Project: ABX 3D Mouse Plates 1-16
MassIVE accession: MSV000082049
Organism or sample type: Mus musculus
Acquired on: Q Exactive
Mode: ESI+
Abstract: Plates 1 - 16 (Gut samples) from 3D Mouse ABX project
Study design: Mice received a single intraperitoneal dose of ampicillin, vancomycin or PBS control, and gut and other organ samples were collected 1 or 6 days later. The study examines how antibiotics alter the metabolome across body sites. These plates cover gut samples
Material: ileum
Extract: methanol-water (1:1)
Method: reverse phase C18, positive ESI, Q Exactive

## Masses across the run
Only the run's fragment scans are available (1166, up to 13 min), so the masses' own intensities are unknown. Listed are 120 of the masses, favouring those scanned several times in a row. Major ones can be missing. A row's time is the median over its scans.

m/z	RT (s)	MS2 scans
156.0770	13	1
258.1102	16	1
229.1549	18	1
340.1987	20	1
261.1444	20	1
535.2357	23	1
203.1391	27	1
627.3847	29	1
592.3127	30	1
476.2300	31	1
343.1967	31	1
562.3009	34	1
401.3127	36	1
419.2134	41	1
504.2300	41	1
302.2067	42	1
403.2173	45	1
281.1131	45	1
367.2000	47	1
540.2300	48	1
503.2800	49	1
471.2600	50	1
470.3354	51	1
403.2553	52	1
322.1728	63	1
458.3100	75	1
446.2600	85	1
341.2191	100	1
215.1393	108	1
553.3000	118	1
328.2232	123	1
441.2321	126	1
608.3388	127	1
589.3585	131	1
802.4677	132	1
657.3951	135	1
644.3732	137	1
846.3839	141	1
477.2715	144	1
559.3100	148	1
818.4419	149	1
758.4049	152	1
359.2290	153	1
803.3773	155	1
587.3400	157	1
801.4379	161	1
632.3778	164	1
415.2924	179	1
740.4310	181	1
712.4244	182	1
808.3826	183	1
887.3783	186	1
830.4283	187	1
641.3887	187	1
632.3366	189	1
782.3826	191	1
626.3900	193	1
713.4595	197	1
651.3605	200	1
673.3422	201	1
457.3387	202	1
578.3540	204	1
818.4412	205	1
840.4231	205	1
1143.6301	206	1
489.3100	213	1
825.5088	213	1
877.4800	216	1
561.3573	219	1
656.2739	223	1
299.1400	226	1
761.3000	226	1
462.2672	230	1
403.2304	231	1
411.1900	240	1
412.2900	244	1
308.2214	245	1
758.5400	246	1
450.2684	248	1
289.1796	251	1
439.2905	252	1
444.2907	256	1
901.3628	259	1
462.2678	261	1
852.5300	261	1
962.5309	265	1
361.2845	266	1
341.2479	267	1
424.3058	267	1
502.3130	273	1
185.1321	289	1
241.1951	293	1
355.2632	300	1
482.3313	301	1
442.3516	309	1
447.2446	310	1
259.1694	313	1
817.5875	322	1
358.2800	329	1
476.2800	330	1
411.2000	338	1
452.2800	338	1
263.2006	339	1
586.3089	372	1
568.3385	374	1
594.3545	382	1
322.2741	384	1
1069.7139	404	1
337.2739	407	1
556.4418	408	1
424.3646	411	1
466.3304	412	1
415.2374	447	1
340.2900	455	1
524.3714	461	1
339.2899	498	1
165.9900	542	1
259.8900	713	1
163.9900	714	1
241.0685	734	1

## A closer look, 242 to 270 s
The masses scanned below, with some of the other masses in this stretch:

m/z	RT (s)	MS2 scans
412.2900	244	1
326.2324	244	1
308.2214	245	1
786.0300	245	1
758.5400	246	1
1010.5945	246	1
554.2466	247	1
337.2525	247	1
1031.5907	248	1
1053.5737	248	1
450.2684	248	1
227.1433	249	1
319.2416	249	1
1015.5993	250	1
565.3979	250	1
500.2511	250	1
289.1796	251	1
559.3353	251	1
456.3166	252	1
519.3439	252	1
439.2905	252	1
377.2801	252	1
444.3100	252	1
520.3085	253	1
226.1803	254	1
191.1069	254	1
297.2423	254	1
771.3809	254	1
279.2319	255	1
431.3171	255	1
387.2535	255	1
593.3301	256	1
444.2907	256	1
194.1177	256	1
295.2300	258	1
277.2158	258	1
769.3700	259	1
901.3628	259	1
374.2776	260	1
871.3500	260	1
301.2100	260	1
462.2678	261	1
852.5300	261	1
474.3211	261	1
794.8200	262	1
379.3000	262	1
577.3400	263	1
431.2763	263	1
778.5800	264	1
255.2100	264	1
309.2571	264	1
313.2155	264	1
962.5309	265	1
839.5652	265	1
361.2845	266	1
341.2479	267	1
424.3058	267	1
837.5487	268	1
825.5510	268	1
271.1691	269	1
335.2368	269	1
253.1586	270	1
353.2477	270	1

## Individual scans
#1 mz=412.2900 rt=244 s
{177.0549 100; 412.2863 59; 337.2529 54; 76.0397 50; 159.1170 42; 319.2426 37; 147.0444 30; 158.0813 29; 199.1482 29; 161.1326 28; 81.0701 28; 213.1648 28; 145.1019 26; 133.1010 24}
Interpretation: Fragments with one fitting formula: 161.1326 C12H17+, 159.1170 C12H15+, 158.0813 C7H12NO3+, 145.1019 C11H13+, 133.1010 C10H13+, 81.0701 C6H9+, 76.0397 C2H6NO2+. No confident formula. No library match.

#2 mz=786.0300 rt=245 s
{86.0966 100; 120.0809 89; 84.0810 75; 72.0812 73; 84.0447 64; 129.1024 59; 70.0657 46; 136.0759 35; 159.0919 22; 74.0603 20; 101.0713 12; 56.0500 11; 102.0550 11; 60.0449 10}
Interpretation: Fragments with one fitting formula: 159.0919 C10H11N2+, 136.0759 C8H10NO+, 120.0809 C8H10N+, 102.0550 C4H8NO2+, 101.0713 C4H9N2O+, 86.0966 C5H12N+, 84.0810 C5H10N+, 84.0447 C4H6NO+, 74.0603 C3H8NO+, 72.0812 C4H10N+, 70.0657 C4H8N+, 60.0449 C2H6NO+, 56.0500 C3H6N+. No confident formula. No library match.

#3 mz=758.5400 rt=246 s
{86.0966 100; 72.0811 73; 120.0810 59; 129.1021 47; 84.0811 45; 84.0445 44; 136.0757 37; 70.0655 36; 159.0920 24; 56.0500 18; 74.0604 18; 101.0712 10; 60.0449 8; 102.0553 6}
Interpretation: Fragments with one fitting formula: 159.0920 C10H11N2+, 136.0757 C8H10NO+, 120.0810 C8H10N+, 102.0553 C4H8NO2+, 101.0712 C4H9N2O+, 86.0966 C5H12N+, 84.0811 C5H10N+, 84.0445 C4H6NO+, 74.0604 C3H8NO+, 72.0811 C4H10N+, 70.0655 C4H8N+, 60.0449 C2H6NO+, 56.0500 C3H6N+. No confident formula. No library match.

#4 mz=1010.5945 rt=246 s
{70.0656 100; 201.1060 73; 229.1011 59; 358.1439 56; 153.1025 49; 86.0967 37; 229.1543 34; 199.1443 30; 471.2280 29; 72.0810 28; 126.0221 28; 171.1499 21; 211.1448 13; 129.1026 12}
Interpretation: Fragments with one fitting formula: 171.1499 C9H19N2O+, 153.1025 C8H13N2O+, 86.0967 C5H12N+, 72.0810 C4H10N+, 70.0656 C4H8N+. No confident formula. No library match.

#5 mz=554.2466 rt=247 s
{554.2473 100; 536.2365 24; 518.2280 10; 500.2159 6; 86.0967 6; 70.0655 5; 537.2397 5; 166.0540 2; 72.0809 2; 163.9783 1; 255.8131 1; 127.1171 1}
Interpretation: Losses from the precursor: H2O to 536.2365, 3 H2O to 500.2159. Fragments with one fitting formula: 86.0967 C5H12N+, 72.0809 C4H10N+, 70.0655 C4H8N+. No confident formula. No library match.

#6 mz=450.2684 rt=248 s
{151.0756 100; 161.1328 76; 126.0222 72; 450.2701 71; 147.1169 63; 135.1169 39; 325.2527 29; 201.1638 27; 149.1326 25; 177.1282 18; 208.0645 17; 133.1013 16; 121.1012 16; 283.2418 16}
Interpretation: [M+H-2H2O]+ of C25H43NO6S; a weak lead is CC(CC(=O)NCCS(=O)(=O)O)C1CCC2C3C(O)CC4CC(O)CCC4(C)C3CCC12C or something close to it. Confidence 0.58.
Peak formulas, by exact mass: 450.2701 C25H40NO4S+ (precursor); 325.2527 C23H33O+; 283.2418 C21H31+; 208.0645 C7H14NO4S+; 201.1638 C15H21+; 177.1282 C12H17O+; 161.1328 C12H17+; 151.0756 C9H11O2+; 149.1326 C11H17+; 147.1169 C11H15+; 135.1169 C10H15+; 133.1013 C10H13+; 126.0222 C2H8NO3S+; 121.1012 C9H13+

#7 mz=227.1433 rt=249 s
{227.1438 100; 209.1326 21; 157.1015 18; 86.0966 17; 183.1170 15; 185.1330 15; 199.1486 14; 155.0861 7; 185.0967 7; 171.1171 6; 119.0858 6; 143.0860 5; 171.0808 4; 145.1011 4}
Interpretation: Losses from the precursor: H2O to 209.1326, CO to 199.1486, C2H2O to 185.1330, C3H6 to 185.0967. Fragments with one fitting formula: 171.1171 C13H15+, 157.1015 C12H13+, 155.0861 C12H11+, 145.1011 C11H13+, 143.0860 C11H11+, 119.0858 C9H11+. No confident formula. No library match.

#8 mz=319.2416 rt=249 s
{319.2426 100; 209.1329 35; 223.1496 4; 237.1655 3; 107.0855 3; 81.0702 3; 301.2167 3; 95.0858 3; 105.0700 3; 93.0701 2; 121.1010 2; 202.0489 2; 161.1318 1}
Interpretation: Ion formula probably C24H31+. This scan alone may not settle the call. Confidence 0.74.
Peak formulas, by exact mass: 319.2426 C24H31+ (precursor); 209.1329 C16H17+; 161.1318 C12H17+; 121.1010 C9H13+; 107.0855 C8H11+; 105.0700 C8H9+; 95.0858 C7H11+; 93.0701 C7H9+; 81.0702 C6H9+

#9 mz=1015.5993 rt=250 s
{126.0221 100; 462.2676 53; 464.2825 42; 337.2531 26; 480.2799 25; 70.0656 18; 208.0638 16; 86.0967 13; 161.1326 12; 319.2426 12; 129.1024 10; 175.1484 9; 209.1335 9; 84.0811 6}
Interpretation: Fragments with one fitting formula: 161.1326 C12H17+, 86.0967 C5H12N+, 84.0811 C5H10N+, 70.0656 C4H8N+. No confident formula. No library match.

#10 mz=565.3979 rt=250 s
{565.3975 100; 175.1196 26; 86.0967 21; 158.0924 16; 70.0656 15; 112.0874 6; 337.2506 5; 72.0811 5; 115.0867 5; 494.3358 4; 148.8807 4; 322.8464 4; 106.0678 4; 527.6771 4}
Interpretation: [M+H]+ of C30H52N4O6; a weak lead is Arg-CA, CC(CCC(=O)NC(CCCNC(=N)N)C(=O)O)C1CCC2C3C(O)CC4CC(O)CCC4(C)C3CC(O)C12C or something close to it. Confidence 0.62. Likely class: Steroids and steroid derivatives.
Peak formulas, by exact mass: 565.3975 C30H53N4O6+ (precursor); 494.3358 C27H46N2O6+•; 175.1196 C6H15N4O2+; 158.0924 C6H12N3O2+; 115.0867 C5H11N2O+; 112.0874 C5H10N3+; 86.0967 C5H12N+; 72.0811 C4H10N+; 70.0656 C4H8N+

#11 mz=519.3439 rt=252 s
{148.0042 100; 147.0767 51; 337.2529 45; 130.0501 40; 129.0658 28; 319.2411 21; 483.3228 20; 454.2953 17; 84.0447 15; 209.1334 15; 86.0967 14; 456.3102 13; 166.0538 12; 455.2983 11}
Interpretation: Ion formula C29H47N2O6+; adduct and structure open. Confidence 0.99.
Peak formulas, by exact mass: 483.3228 C29H43N2O4+; 456.3102 C28H42NO4+; 454.2953 C28H40NO4+; 337.2529 C24H33O+; 209.1334 C16H17+; 147.0767 C5H11N2O3+; 130.0501 C5H8NO3+; 129.0658 C5H9N2O2+; 86.0967 C5H12N+; 84.0447 C4H6NO+

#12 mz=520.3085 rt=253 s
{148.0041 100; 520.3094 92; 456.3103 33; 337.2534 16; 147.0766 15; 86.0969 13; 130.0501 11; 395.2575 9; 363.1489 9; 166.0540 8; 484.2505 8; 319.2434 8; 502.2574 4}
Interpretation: Ion formula probably C27H47NNaO5S+. This scan alone may not settle the call. Confidence 0.57.
Peak formulas, by exact mass: 520.3094 C27H47NNaO5S+ (precursor); 456.3103 C26H43NNaO4+; 166.0540 C5H12NO3S+; 148.0041 C2H7NNaO3S+; 130.0501 C5H8NO3+; 86.0969 C5H12N+

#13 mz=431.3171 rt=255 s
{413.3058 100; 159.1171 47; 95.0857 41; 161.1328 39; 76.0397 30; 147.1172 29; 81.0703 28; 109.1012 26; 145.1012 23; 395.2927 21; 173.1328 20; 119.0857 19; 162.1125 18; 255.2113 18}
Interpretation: Ion formula C27H43O4+; adduct and structure open. This scan alone may not settle the call. Confidence 0.93.
Peak formulas, by exact mass: 413.3058 C27H41O3+; 255.2113 C19H27+; 173.1328 C13H17+; 161.1328 C12H17+; 159.1171 C12H15+; 147.1172 C11H15+; 145.1012 C11H13+; 119.0857 C9H11+; 109.1012 C8H13+; 95.0857 C7H11+; 81.0703 C6H9+

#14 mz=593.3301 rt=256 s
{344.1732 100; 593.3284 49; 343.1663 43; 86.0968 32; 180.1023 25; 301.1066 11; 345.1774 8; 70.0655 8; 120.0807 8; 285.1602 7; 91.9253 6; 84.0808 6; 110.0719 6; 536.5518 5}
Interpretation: Fragments with one fitting formula: 120.0807 C8H10N+, 86.0968 C5H12N+, 84.0808 C5H10N+, 70.0655 C4H8N+. No confident formula. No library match.

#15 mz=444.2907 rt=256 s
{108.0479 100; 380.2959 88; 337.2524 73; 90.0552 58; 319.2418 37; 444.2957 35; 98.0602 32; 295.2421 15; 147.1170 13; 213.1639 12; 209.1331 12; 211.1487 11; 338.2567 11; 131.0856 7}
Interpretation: Fragments with one fitting formula: 147.1170 C11H15+, 131.0856 C10H11+, 98.0602 C5H8NO+, 90.0552 C3H8NO2+. No confident formula. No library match.

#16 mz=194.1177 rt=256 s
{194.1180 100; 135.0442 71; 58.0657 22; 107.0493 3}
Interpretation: Tentatively (4-carboxyphenyl)methyl-trimethylazanium, C[N+](C)(C)Cc1ccc(C(=O)O)cc1 (C11H16NO2, [M]+). Confidence 0.58.
Peak formulas, by exact mass: 194.1180 C11H16NO2+ (precursor); 135.0442 C8H7O2+; 107.0493 C7H7O+; 58.0657 C3H8N+
Chance of each structure for C11H16NO2 [M]+: (4-carboxyphenyl)methyl-trimethylazanium, C[N+](C)(C)Cc1ccc(C(=O)O)cc1 0.58; (3-carboxyphenyl)methyl-trimethylazanium, C[N+](C)(C)Cc1cccc(C(=O)O)c1 0.06; other 0.36

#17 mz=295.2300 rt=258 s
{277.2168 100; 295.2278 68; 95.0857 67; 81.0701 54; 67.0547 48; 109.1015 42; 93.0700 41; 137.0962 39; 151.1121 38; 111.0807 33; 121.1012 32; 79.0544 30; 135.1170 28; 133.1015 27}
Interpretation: Fragments with one fitting formula: 95.0857 C7H11+, 93.0700 C7H9+, 81.0701 C6H9+, 79.0544 C6H7+, 67.0547 C5H7+. No confident formula. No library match.

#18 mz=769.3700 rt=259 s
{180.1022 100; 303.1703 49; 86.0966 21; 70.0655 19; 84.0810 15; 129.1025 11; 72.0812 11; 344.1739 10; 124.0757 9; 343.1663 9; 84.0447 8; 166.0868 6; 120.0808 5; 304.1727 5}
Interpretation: Fragments with one fitting formula: 166.0868 C9H12NO2+, 124.0757 C7H10NO+, 120.0808 C8H10N+, 86.0966 C5H12N+, 84.0810 C5H10N+, 84.0447 C4H6NO+, 72.0812 C4H10N+, 70.0655 C4H8N+. No confident formula. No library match.

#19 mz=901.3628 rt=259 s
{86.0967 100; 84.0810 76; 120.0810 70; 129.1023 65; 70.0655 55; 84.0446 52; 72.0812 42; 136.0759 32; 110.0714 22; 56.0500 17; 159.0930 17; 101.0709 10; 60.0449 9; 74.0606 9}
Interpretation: Ion C48H54N4NaO12+, likely [M+Na]+ of C48H54N4O12; structure open. This ion alone may not settle the call. Confidence 0.75.
Peak formulas, by exact mass: 136.0759 C8H10NO+; 120.0810 C8H10N+; 110.0714 C5H8N3+; 101.0709 C4H9N2O+; 86.0967 C5H12N+; 84.0810 C5H10N+; 84.0446 C4H6NO+; 74.0606 C3H8NO+; 72.0812 C4H10N+; 70.0655 C4H8N+; 60.0449 C2H6NO+; 56.0500 C3H6N+

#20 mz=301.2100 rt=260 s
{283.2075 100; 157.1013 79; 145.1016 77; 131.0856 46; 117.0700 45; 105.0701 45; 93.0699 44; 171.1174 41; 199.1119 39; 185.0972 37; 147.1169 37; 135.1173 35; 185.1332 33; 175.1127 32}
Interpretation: Fragments with one fitting formula: 93.0699 C7H9+. No confident formula. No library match.

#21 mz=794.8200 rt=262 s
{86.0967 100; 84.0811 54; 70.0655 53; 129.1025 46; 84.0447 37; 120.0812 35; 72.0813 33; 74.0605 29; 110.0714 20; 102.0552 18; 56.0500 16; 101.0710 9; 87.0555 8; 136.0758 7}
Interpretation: Fragments with one fitting formula: 136.0758 C8H10NO+, 120.0812 C8H10N+, 110.0714 C5H8N3+, 102.0552 C4H8NO2+, 101.0710 C4H9N2O+, 87.0555 C3H7N2O+, 86.0967 C5H12N+, 84.0811 C5H10N+, 84.0447 C4H6NO+, 74.0605 C3H8NO+, 72.0813 C4H10N+, 70.0655 C4H8N+, 56.0500 C3H6N+. No confident formula. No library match.

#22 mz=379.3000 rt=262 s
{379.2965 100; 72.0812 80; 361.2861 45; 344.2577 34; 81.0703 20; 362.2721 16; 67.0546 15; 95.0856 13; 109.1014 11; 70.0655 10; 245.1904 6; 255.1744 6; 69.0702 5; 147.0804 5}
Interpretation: Fragments with one fitting formula: 109.1014 C8H13+, 95.0856 C7H11+, 81.0703 C6H9+, 72.0812 C4H10N+, 70.0655 C4H8N+, 69.0702 C5H9+, 67.0546 C5H7+. No confident formula. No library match.

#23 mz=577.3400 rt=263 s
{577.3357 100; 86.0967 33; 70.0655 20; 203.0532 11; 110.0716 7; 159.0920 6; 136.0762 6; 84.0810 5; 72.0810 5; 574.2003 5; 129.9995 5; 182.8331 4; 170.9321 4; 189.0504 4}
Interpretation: Fragments with one fitting formula: 159.0920 C10H11N2+, 136.0762 C8H10NO+, 110.0716 C5H8N3+, 86.0967 C5H12N+, 84.0810 C5H10N+, 72.0810 C4H10N+, 70.0655 C4H8N+. No confident formula. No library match.

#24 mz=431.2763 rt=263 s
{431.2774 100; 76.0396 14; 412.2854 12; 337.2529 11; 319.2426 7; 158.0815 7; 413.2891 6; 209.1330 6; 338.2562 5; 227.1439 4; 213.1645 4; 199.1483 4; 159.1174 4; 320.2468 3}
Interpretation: Ion formula probably C24H40NaO5+. Confidence 0.75.
Peak formulas, by exact mass: 431.2774 C24H40NaO5+ (precursor); 337.2529 C24H33O+; 227.1439 C16H19O+; 213.1645 C16H21+; 209.1330 C16H17+; 199.1483 C15H19+; 159.1174 C12H15+

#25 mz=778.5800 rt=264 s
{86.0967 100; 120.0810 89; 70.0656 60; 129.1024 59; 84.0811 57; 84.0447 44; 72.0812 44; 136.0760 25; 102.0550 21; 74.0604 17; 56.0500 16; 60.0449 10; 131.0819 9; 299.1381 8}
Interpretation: Fragments with one fitting formula: 136.0760 C8H10NO+, 131.0819 C5H11N2O2+, 120.0810 C8H10N+, 102.0550 C4H8NO2+, 86.0967 C5H12N+, 84.0811 C5H10N+, 84.0447 C4H6NO+, 74.0604 C3H8NO+, 72.0812 C4H10N+, 70.0656 C4H8N+, 60.0449 C2H6NO+, 56.0500 C3H6N+. No confident formula. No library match.

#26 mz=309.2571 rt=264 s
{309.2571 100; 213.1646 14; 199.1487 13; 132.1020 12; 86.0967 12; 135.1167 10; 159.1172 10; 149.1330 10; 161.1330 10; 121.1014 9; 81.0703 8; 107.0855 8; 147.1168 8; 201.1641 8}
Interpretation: Fragments with one fitting formula: 161.1330 C12H17+, 159.1172 C12H15+, 149.1330 C11H17+, 147.1168 C11H15+, 135.1167 C10H15+, 121.1014 C9H13+, 107.0855 C8H11+, 86.0967 C5H12N+, 81.0703 C6H9+. No confident formula. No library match.

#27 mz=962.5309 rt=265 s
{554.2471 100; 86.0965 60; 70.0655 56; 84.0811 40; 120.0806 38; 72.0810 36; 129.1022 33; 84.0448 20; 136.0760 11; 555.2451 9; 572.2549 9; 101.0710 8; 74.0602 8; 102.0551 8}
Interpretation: Fragments with one fitting formula: 136.0760 C8H10NO+, 120.0806 C8H10N+, 102.0551 C4H8NO2+, 101.0710 C4H9N2O+, 86.0965 C5H12N+, 84.0811 C5H10N+, 84.0448 C4H6NO+, 74.0602 C3H8NO+, 72.0810 C4H10N+, 70.0655 C4H8N+. No confident formula. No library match.

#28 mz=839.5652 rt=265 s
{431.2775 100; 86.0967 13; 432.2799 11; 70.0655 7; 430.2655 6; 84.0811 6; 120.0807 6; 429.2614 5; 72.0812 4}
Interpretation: Fragments with one fitting formula: 120.0807 C8H10N+, 86.0967 C5H12N+, 84.0811 C5H10N+, 70.0655 C4H8N+. No confident formula. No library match.

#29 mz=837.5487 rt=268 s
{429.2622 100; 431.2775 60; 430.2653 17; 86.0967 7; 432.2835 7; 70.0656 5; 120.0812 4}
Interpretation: Ion formula probably C48H78NaO10+. Confidence 0.59.
Peak formulas, by exact mass: 431.2775 C24H40NaO5+; 429.2622 C24H38NaO5+
Chance of each structure for C48H78O10 [M+Na]+: CC(CCC(=O)OC1(O)CCC2(C)C(CC(O)C3C2CC(O)C2(C)C(C(C)CCC(=O)O)CCC32)C1)C1CCC2C3C(O)CC4CC(O)CCC4(C)C3CC(O)C12C (in silico) 0.17; other 0.83

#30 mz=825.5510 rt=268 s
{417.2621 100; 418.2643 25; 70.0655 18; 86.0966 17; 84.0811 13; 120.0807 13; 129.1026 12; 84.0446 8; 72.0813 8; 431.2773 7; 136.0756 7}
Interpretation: Fragments with one fitting formula: 136.0756 C8H10NO+, 120.0807 C8H10N+, 86.0966 C5H12N+, 84.0811 C5H10N+, 84.0446 C4H6NO+, 72.0813 C4H10N+, 70.0655 C4H8N+. No confident formula. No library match.

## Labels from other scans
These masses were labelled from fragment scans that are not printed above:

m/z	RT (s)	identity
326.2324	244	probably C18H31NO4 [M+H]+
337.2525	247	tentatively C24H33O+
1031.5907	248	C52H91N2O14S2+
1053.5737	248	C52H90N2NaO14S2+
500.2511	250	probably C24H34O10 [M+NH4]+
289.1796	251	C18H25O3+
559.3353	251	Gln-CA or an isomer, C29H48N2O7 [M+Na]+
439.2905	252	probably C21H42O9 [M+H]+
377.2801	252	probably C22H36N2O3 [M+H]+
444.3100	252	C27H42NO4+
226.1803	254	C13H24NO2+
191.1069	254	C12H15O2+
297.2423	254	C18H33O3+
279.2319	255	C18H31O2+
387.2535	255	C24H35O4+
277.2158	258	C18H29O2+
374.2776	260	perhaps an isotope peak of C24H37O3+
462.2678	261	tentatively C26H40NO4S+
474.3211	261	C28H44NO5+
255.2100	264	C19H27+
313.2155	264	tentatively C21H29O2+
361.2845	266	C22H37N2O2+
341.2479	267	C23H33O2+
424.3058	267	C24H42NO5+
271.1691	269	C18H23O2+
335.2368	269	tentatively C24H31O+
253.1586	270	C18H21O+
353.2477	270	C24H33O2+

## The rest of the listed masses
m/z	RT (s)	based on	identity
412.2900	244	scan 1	no label
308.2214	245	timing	probably [M+H-H2O]+ of the molecule that gives 326.2324 (C18H31NO4)
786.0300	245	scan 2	no label
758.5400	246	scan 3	no label
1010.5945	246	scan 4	no label
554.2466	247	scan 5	no label
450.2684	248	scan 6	tentatively CC(CC(=O)NCCS(=O)(=O)O)C1CCC2C3C(O)CC4CC(O)CCC4(C)C3CCC12C or an isomer, C25H43NO6S [M+H-2H2O]+
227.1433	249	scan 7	no label
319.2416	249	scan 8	tentatively C24H31+
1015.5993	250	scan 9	no label
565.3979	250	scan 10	tentatively Arg-CA or an isomer, C30H52N4O6 [M+H]+
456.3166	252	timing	probably [M+NH4]+ of the molecule that gives 439.2905 (C21H42O9)
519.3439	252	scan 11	C29H47N2O6+
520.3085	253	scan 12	tentatively C27H47NNaO5S+
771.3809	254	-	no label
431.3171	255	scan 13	probably C27H43O4+
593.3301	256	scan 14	no label
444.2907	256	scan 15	no label
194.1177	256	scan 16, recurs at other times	tentatively (4-carboxyphenyl)methyl-trimethylazanium, C11H16NO2 [M]+, usually a lab contaminant (perhaps background, or a peak's tail)
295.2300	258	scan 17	no label
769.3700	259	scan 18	no label
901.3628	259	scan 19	probably C48H54N4O12 [M+Na]+
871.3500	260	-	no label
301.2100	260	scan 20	no label
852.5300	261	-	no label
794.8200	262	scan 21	no label
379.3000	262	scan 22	no label
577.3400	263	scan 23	no label
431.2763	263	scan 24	tentatively C24H40NaO5+
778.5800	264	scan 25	no label
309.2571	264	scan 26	no label
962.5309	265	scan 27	no label
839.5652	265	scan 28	no label
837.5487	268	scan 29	tentatively C48H78NaO10+
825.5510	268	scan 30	no label

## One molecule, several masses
- At 244 s, 2 masses probably come from one molecule, C18H31NO4: 326.2324 [M+H]+ and 308.2214 [M+H-H2O]+.
- At 252 s, 2 masses probably come from one molecule, C21H42O9: 439.2905 [M+H]+ and 456.3166 [M+NH4]+.